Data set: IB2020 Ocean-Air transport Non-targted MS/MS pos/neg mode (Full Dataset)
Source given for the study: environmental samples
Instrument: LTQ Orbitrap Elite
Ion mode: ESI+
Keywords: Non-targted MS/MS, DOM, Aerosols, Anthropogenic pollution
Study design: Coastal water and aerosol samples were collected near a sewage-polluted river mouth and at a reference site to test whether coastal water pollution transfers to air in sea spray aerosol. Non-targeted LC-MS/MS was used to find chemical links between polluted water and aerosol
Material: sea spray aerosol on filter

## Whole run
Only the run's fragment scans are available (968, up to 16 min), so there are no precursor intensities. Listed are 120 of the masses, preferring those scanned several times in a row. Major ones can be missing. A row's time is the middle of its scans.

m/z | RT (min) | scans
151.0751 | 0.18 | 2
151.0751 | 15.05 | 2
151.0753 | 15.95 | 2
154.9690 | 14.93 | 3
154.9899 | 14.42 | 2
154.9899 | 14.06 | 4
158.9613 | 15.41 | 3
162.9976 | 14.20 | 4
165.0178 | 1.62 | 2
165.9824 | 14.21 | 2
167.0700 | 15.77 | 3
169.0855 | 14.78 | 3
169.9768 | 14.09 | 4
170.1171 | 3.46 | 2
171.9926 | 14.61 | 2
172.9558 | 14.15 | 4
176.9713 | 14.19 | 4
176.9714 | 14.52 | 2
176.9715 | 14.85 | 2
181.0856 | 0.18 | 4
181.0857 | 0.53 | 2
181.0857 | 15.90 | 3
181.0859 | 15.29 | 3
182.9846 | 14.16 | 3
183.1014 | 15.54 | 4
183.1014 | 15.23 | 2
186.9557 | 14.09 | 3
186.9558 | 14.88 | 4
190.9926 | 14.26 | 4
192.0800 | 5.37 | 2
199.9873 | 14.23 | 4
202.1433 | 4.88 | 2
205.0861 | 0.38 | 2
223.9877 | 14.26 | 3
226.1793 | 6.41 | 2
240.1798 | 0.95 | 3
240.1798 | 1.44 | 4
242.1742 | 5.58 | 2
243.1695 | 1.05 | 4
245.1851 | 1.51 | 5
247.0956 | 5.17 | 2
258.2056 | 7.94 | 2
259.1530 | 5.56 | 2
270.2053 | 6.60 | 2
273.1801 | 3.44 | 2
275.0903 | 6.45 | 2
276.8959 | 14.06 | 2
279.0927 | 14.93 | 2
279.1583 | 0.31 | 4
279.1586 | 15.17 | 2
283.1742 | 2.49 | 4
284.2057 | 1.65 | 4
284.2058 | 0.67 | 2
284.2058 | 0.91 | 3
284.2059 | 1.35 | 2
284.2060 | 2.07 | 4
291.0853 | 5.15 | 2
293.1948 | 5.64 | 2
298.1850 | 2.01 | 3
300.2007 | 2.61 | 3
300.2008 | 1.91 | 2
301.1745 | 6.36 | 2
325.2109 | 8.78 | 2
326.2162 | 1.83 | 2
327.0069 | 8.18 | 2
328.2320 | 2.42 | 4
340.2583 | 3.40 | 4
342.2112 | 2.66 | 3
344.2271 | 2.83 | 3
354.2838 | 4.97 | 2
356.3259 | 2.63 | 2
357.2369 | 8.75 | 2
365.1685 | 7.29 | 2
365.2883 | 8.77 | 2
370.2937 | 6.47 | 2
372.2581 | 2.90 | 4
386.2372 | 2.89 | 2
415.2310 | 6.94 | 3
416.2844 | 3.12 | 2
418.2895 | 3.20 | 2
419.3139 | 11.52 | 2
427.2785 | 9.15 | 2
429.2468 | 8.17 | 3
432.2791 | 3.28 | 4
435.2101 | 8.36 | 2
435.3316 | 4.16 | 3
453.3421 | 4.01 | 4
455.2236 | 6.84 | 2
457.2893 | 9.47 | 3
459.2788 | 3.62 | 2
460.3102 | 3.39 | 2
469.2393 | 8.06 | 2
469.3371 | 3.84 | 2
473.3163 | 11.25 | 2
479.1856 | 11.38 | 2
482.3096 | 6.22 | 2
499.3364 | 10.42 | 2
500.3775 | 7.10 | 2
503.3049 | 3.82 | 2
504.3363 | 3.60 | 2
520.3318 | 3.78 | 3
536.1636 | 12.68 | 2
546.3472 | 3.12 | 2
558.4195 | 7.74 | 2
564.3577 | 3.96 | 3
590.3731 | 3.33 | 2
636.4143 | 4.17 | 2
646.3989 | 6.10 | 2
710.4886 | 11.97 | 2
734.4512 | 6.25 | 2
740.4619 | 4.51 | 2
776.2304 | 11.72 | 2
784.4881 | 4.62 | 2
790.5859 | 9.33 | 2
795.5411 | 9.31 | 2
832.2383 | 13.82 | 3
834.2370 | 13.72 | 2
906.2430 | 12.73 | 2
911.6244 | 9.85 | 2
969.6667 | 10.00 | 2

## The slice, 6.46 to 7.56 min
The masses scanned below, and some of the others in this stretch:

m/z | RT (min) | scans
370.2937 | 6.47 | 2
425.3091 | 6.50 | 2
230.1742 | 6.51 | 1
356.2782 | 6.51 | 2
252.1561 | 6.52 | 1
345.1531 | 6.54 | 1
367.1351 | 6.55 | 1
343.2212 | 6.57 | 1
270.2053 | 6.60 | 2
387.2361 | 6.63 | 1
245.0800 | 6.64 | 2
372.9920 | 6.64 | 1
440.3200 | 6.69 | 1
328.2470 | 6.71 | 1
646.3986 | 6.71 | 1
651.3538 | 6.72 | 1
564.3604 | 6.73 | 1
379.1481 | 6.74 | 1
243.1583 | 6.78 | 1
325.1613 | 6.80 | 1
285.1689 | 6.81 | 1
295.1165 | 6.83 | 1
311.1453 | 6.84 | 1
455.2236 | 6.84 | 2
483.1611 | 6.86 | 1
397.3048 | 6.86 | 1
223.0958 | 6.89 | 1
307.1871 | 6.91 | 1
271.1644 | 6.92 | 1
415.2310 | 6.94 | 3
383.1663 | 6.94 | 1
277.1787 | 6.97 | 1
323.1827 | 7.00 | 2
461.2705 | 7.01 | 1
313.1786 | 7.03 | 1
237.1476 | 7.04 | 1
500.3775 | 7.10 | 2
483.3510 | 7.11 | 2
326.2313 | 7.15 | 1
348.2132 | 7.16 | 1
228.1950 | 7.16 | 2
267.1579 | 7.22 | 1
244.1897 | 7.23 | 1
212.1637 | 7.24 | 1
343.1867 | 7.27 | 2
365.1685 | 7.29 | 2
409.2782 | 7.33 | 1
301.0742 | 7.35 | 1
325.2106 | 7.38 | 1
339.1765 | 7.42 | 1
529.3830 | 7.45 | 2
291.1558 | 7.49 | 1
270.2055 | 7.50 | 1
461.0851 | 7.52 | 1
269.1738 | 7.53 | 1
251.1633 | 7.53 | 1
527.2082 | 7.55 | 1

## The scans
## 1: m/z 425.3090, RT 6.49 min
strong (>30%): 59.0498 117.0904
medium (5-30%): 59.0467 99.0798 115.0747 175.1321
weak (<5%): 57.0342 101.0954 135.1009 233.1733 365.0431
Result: [M+H]+ of C21H44O8, probably PPG (7), CC(O)COC(C)COC(C)COC(C)COC(C)COC(C)COC(C)CO. This scan alone may not settle the call.
Candidates for C21H44O8 [M+H]+, with the chance of each:
PPG (7), CC(O)COC(C)COC(C)COC(C)COC(C)COC(C)COC(C)CO: 77%
CC(O)COCC(C)OCC(C)OCC(C)OCC(C)OCC(C)OCC(C)O: 12%
something else: 11%
Annotated peaks:
59.0498 C3H7O+
99.0798 C6H11O+
115.0747 C6H11O2+
117.0904 C6H13O2+
175.1321 C9H19O3+

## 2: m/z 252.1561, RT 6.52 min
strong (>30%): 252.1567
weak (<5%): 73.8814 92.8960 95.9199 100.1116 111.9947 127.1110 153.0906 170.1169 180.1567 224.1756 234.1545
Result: Tentative composition C12H23NNaO3+. This ion alone may not settle the call.

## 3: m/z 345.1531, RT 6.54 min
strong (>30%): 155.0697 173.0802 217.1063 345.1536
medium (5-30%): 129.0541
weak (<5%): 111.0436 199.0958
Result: Ion formula C16H25O8+; adduct and structure open.
Annotated peaks:
129.0541 C6H9O3+
155.0697 C8H11O3+
173.0802 C8H13O4+
217.1063 C10H17O5+
345.1536 C16H25O8+ (precursor)

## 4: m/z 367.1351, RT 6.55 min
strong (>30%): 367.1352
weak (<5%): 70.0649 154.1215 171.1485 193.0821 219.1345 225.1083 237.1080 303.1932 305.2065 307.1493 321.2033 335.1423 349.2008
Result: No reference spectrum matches. No formula scored well. Low-mass fragments fit 171.1485 C9H19N2O+, 154.1215 C9H16NO+, 70.0649 C4H8N+.

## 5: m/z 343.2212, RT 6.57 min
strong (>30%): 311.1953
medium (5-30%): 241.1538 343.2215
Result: Likely formula C17H30N2O5 ([M+H]+, ion C17H31N2O5+).
Annotated peaks:
241.1538 C12H21N2O3+
311.1953 C16H27N2O4+
343.2215 C17H31N2O5+ (precursor)

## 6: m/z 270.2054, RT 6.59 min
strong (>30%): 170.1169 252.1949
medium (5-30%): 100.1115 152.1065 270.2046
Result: Likely formula C15H27NO3 ([M+H]+, ion C15H28NO3+).
Annotated peaks:
100.1115 C6H14N+
152.1065 C9H14NO+
170.1169 C9H16NO2+
252.1949 C15H26NO2+
270.2046 C15H28NO3+ (precursor)

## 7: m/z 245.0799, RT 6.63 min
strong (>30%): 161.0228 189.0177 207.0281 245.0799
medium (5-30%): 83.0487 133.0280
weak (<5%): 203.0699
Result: Likely formula C14H12O4 ([M+H]+, ion C14H13O4+).
Candidates for C14H12O4 [M+H]+, with the chance of each:
CC1(C)CC(=O)c2c(ccc3ccc(=O)oc23)O1 (in silico): 12%
Graveolone, CC1(C)CC(=O)c2cc3ccc(=O)oc3cc2O1: 6%
2,2-dimethyl-3H-pyrano[2,3-f]chromene-4,8-dione, CC1(C)CC(=O)c2ccc3oc(=O)ccc3c2O1: 4%
something else: 78%
Annotated peaks:
83.0487 C5H7O+
133.0280 C8H5O2+
161.0228 C9H5O3+
203.0699 C12H11O3+
245.0799 C14H13O4+ (precursor)

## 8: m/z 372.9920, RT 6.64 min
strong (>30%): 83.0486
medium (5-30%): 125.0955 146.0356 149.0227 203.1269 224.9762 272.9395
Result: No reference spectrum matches. Formula candidates: C18H10ClO5S+, score 0.09. Low-mass fragments fit 125.0955 C8H13O+, 83.0486 C5H7O+.

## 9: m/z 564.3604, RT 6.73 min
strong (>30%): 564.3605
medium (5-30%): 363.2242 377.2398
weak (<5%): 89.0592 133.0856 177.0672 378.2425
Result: Likely formula C28H51N3O7 ([M+Na]+, ion C28H51N3NaO7+).
Annotated peaks:
363.2242 C18H32N2NaO4+
377.2398 C19H34N2NaO4+
564.3605 C28H51N3NaO7+ (precursor)

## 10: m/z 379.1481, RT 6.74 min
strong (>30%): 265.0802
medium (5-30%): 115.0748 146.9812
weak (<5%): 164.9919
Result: Likely formula C14H29O8P ([M+Na]+, ion C14H29NaO8P+).
Annotated peaks:
115.0748 C6H11O2+
146.9812 C2H5NaO4P+
164.9919 C2H7NaO5P+
265.0802 C8H19NaO6P+

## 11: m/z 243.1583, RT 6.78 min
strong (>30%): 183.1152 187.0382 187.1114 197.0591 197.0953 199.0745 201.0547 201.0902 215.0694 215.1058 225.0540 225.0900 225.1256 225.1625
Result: Ion formula C13H23O4+; adduct and structure open. This ion alone may not settle the call.

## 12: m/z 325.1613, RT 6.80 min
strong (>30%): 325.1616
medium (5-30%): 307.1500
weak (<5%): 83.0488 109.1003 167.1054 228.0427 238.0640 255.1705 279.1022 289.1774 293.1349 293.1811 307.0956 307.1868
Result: Tentative composition C15H26NaO6+. This scan alone may not settle the call.

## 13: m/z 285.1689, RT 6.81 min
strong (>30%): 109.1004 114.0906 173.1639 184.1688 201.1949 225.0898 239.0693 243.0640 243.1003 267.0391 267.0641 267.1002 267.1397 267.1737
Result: Ion formula C15H25O5+; adduct and structure open. This ion alone may not settle the call.

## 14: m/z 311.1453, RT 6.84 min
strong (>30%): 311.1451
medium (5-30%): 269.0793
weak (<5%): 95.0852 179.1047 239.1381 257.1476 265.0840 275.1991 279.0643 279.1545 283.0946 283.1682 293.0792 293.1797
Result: Tentative composition C14H24NaO6+. The call may need more than this one scan.

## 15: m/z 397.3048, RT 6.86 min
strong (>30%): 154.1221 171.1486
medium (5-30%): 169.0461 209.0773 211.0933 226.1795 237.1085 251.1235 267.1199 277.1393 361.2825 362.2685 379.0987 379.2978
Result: Tentative composition C22H41N2O4+.
Annotated peaks:
154.1221 C9H16NO+
171.1486 C9H19N2O+
226.1795 C13H24NO2+
361.2825 C22H37N2O2+

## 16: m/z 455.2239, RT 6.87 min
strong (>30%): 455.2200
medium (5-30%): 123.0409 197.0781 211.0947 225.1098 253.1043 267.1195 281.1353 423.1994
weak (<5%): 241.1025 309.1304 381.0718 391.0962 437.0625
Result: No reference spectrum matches. No formula scored well.

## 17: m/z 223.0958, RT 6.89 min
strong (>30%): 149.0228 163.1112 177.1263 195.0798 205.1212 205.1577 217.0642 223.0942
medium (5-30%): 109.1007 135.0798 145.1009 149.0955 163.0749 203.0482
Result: Likely formula C12H14O4 ([M+H]+, ion C12H15O4+).

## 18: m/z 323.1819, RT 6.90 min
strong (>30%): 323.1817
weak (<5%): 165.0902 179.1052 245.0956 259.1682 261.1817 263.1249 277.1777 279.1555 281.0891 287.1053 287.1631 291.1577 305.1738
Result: Tentative composition C16H28NaO5+. This scan alone may not settle the call.

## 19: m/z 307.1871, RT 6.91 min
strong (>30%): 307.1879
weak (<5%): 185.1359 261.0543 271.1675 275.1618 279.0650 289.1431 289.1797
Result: Tentative composition C16H28NaO4+. This scan alone may not settle the call.

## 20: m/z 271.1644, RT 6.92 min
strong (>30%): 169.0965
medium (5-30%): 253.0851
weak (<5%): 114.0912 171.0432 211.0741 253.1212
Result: Tentative composition C13H23N2O4+.
Annotated peaks:
169.0965 C8H13N2O2+

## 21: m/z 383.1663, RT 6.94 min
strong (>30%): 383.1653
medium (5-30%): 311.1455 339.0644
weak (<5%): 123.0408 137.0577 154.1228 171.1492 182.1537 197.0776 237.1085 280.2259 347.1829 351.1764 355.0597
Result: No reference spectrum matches. No formula scored well. Mass differences fit C6H10O4 to 237.1085.

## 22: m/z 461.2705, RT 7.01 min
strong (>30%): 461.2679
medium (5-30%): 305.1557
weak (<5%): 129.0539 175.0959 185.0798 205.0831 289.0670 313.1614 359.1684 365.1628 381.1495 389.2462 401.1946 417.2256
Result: Likely formula C21H42O9 ([M+Na]+, ion C21H42NaO9+). Likely class: Fatty Acyls. This ion alone may not settle the call.
Annotated peaks:
129.0539 C6H9O3+
175.0959 C8H15O4+
185.0798 C9H13O4+
305.1557 C12H26NaO7+
313.1614 C14H26NaO6+
461.2679 C21H42NaO9+ (precursor)

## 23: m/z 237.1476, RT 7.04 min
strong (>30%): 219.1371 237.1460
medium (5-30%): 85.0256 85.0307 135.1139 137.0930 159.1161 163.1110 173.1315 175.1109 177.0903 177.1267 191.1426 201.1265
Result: Likely formula C14H20O3 ([M+H]+, ion C14H21O3+).
Annotated peaks:
159.1161 C12H15+
163.1110 C11H15O+
173.1315 C13H17+
175.1109 C12H15O+
177.0903 C11H13O2+
177.1267 C12H17O+
191.1426 C13H19O+
201.1265 C14H17O+
219.1371 C14H19O2+
237.1460 C14H21O3+ (precursor)

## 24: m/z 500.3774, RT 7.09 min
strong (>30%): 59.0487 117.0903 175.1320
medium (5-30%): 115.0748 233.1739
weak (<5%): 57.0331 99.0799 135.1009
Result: [M+NH4]+ of C24H50O9, probably PPG (8), CC(O)COC(C)COC(C)COC(C)COC(C)COC(C)COC(C)COC(C)CO. Likely class: Organooxygen compounds.
Candidates for C24H50O9 [M+NH4]+, with the chance of each:
PPG (8), CC(O)COC(C)COC(C)COC(C)COC(C)COC(C)COC(C)COC(C)CO: 71%
CC(O)COC(C)COC(C)COC(C)COCC(C)OCC(C)OCC(C)OCC(C)O: 6%
something else: 23%
Annotated peaks:
59.0487 C3H7O+
115.0748 C6H11O2+
117.0903 C6H13O2+
175.1320 C9H19O3+
233.1739 C12H25O4+

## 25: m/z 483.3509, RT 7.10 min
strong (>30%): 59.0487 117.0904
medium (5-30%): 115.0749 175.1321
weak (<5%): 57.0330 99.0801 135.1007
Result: Comes out with scan 24, and the two masses fit one molecule, C24H50O9, as [M+NH4]+ there and [M+H]+ here. Neutral formula C24H50O9 ([M+H]+); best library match PPG (8), SMILES CC(O)COC(C)COC(C)COC(C)COC(C)COC(C)COC(C)COC(C)CO. Belongs to Organic oxygen compounds > Organooxygen compounds.
Annotated peaks:
57.0330 C3H5O+
59.0487 C3H7O+
99.0801 C6H11O+
115.0749 C6H11O2+
117.0904 C6H13O2+
175.1321 C9H19O3+

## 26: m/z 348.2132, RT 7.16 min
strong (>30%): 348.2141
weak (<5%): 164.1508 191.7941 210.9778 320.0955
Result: Ion formula C18H31NNaO4+; adduct and structure open. This ion alone may not settle the call.

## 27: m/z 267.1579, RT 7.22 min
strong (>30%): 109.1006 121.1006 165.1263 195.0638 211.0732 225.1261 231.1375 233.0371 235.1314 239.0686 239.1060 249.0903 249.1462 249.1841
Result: Likely formula C15H22O4 ([M+H]+, ion C15H23O4+).

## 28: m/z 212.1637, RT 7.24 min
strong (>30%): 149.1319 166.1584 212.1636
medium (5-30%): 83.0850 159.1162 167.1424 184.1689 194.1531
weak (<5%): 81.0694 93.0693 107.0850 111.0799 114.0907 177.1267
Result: Ion formula C12H22NO2+; adduct and structure open.
Annotated peaks:
81.0694 C6H9+
83.0850 C6H11+
93.0693 C7H9+
107.0850 C8H11+
111.0799 C7H11O+
114.0907 C6H12NO+
149.1319 C11H17+
159.1162 C12H15+
166.1584 C11H20N+
167.1424 C11H19O+
177.1267 C12H17O+
184.1689 C11H22NO+
194.1531 C12H20NO+
212.1636 C12H22NO2+ (precursor)

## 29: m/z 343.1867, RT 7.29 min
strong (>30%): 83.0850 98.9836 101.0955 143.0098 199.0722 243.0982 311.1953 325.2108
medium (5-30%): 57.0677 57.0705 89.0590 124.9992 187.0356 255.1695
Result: [M+H]+ of C14H31O7P; a weak lead is bis(2-butoxyethyl) 2-hydroxyethyl phosphate, CCCCOCCOP(=O)(OCCO)OCCOCCCC or something close to it. Likely class: Organic phosphoric acids and derivatives.
Candidates for C14H31O7P [M+H]+, with the chance of each:
bis(2-butoxyethyl) 2-hydroxyethyl phosphate, CCCCOCCOP(=O)(OCCO)OCCOCCCC: 39%
CCCCOCCOCCOP(=O)(O)OCCOCCCC (in silico): 4%
something else: 57%
Annotated peaks:
57.0705 C4H9+
83.0850 C6H11+
89.0590 C4H9O2+
98.9836 H4O4P+
101.0955 C6H13O+
124.9992 C2H6O4P+
143.0098 C2H8O5P+
187.0356 C4H12O6P+
199.0722 C6H16O5P+
243.0982 C8H20O6P+

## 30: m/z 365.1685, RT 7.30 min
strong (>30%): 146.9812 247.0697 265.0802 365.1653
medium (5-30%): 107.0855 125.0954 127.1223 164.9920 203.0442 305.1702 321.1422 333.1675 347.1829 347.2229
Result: Appears at about the same time as scan 29, and the two masses fit one molecule, C14H31O7P, as [M+H]+ there and [M+Na]+ here. [M+Na]+ of C14H31O7P; best candidate, uncertain: bis(2-butoxyethyl) 2-hydroxyethyl phosphate, CCCCOCCOP(=O)(OCCO)OCCOCCCC. Likely class: Organic phosphoric acids and derivatives.
Candidates for C14H31O7P [M+Na]+, with the chance of each:
bis(2-butoxyethyl) 2-hydroxyethyl phosphate, CCCCOCCOP(=O)(OCCO)OCCOCCCC: 68%
something else: 32%
Annotated peaks:
107.0855 C8H11+
125.0954 C8H13O+
146.9812 C2H5NaO4P+
164.9920 C2H7NaO5P+
203.0442 C6H13NaO4P+
247.0697 C8H17NaO5P+
265.0802 C8H19NaO6P+
321.1422 C12H27NaO6P+
365.1653 C14H31NaO7P+ (precursor)

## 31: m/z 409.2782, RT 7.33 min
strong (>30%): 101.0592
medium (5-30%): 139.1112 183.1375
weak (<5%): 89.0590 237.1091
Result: Likely formula C20H40O8 ([M+H]+, ion C20H41O8+).
Annotated peaks:
101.0592 C5H9O2+
139.1112 C9H15O+
183.1375 C11H19O2+

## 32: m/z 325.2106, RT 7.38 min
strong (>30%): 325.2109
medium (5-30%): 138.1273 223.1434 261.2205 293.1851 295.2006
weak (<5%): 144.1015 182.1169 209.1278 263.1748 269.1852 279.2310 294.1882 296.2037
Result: Likely formula C17H28N2O4 ([M+H]+, ion C17H29N2O4+).
Annotated peaks:
138.1273 C9H16N+
144.1015 C7H14NO2+
182.1169 C10H16NO2+
209.1278 C11H17N2O2+
223.1434 C12H19N2O2+
263.1748 C15H23N2O2+
269.1852 C14H25N2O3+
293.1851 C16H25N2O3+
295.2006 C16H27N2O3+
325.2109 C17H29N2O4+ (precursor)

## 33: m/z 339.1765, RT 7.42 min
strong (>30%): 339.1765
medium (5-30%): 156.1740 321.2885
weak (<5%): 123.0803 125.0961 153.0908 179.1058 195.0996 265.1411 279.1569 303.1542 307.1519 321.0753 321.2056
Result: Tentative composition C16H28NaO6+. This scan alone may not settle the call.

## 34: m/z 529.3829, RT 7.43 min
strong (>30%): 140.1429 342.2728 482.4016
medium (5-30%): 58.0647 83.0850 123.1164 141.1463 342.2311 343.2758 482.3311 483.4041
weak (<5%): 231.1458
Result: Likely formula C28H52N2O7 ([M+H]+, ion C28H53N2O7+). This scan alone may not settle the call.
Annotated peaks:
58.0647 C3H8N+
83.0850 C6H11+
123.1164 C9H15+
140.1429 C9H18N+

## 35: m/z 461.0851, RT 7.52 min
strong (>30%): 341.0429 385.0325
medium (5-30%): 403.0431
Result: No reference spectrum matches. Formula candidates: C25H17O9+, score 0.89.

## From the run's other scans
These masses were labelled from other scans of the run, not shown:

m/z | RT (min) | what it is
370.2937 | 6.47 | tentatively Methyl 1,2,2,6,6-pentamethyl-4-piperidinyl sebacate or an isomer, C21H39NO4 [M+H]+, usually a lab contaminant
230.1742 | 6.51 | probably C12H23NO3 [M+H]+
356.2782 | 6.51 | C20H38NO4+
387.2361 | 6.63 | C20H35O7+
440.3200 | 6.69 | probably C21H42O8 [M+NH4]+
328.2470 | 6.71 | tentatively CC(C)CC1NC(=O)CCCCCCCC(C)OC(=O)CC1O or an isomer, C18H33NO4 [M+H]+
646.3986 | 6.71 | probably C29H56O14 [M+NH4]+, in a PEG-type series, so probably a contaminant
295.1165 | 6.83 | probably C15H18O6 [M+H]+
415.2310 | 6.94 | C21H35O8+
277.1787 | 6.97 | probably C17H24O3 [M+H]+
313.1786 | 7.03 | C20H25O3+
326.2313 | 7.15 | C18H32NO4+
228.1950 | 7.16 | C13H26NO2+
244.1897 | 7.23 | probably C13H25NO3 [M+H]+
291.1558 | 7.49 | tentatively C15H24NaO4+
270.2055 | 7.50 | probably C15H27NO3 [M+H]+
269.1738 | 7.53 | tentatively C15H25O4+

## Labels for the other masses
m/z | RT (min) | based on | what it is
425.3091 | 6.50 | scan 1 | likely PPG (7), C21H44O8 [M+H]+, usually a lab contaminant
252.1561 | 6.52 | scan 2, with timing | probably [M+Na]+ of the molecule that gives 230.1742 (C12H23NO3)
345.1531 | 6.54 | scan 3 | C16H25O8+
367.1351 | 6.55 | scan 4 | unlabelled
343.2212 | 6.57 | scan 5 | probably C17H30N2O5 [M+H]+
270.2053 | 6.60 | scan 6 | probably C15H27NO3 [M+H]+
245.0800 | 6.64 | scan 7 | probably C14H12O4 [M+H]+
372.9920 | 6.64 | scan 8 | unlabelled
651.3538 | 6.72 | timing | probably [M+Na]+ of the molecule that gives 646.3986 (C29H56O14), in a PEG-type series, so probably a contaminant
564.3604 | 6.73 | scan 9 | probably C28H51N3O7 [M+Na]+
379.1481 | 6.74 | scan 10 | probably C14H29O8P [M+Na]+
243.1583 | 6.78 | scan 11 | probably C13H23O4+
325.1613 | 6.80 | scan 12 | tentatively C15H26NaO6+
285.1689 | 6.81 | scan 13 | probably C15H25O5+
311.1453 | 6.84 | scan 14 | tentatively C14H24NaO6+
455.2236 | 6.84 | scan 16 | unlabelled
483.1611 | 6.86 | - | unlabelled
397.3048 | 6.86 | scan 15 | tentatively C22H41N2O4+
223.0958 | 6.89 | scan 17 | probably C12H14O4 [M+H]+
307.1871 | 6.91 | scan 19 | tentatively C16H28NaO4+
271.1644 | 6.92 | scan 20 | tentatively C13H23N2O4+
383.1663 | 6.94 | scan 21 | unlabelled
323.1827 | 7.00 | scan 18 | tentatively C16H28NaO5+
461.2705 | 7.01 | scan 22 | probably C21H42O9 [M+Na]+
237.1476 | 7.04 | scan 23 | probably C14H20O3 [M+H]+
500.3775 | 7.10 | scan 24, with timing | probably [M+NH4]+ of the molecule that gives 483.3510 (putatively PPG (8)), usually a lab contaminant
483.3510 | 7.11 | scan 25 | putatively PPG (8), C24H50O9 [M+H]+, usually a lab contaminant
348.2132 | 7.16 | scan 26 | probably C18H31NNaO4+
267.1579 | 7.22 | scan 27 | probably C15H22O4 [M+H]+
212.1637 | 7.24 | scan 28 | C12H22NO2+
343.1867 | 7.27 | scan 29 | tentatively bis(2-butoxyethyl) 2-hydroxyethyl phosphate or an isomer, C14H31O7P [M+H]+, usually a lab contaminant
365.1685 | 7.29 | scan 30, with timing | probably [M+Na]+ of the molecule that gives 343.1867 (tentatively bis(2-butoxyethyl) 2-hydroxyethyl phosphate or an isomer), usually a lab contaminant
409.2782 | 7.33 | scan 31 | probably C20H40O8 [M+H]+
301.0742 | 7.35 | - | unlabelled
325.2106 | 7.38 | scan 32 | probably C17H28N2O4 [M+H]+
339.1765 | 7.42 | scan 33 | tentatively C16H28NaO6+
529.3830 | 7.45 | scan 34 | probably C28H52N2O7 [M+H]+
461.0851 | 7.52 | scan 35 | unlabelled
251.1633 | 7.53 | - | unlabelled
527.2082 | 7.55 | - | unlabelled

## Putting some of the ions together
- At 6.51 min, 2 masses probably come from one molecule, C12H23NO3: 230.1742 [M+H]+ and 252.1561 [M+Na]+.
- At 6.71 min, 2 masses probably come from one molecule, C29H56O14, in a PEG-type series, so probably a contaminant: 646.3986 [M+NH4]+ and 651.3538 [M+Na]+.
- At 7.11 min, 2 masses probably come from one molecule, putatively PPG (8) (C24H50O9), usually a lab contaminant: 483.3510 [M+H]+ and 500.3775 [M+NH4]+.
- At 7.27 min, 2 masses probably come from one molecule, tentatively bis(2-butoxyethyl) 2-hydroxyethyl phosphate or an isomer (C14H31O7P), usually a lab contaminant: 343.1867 [M+H]+ and 365.1685 [M+Na]+.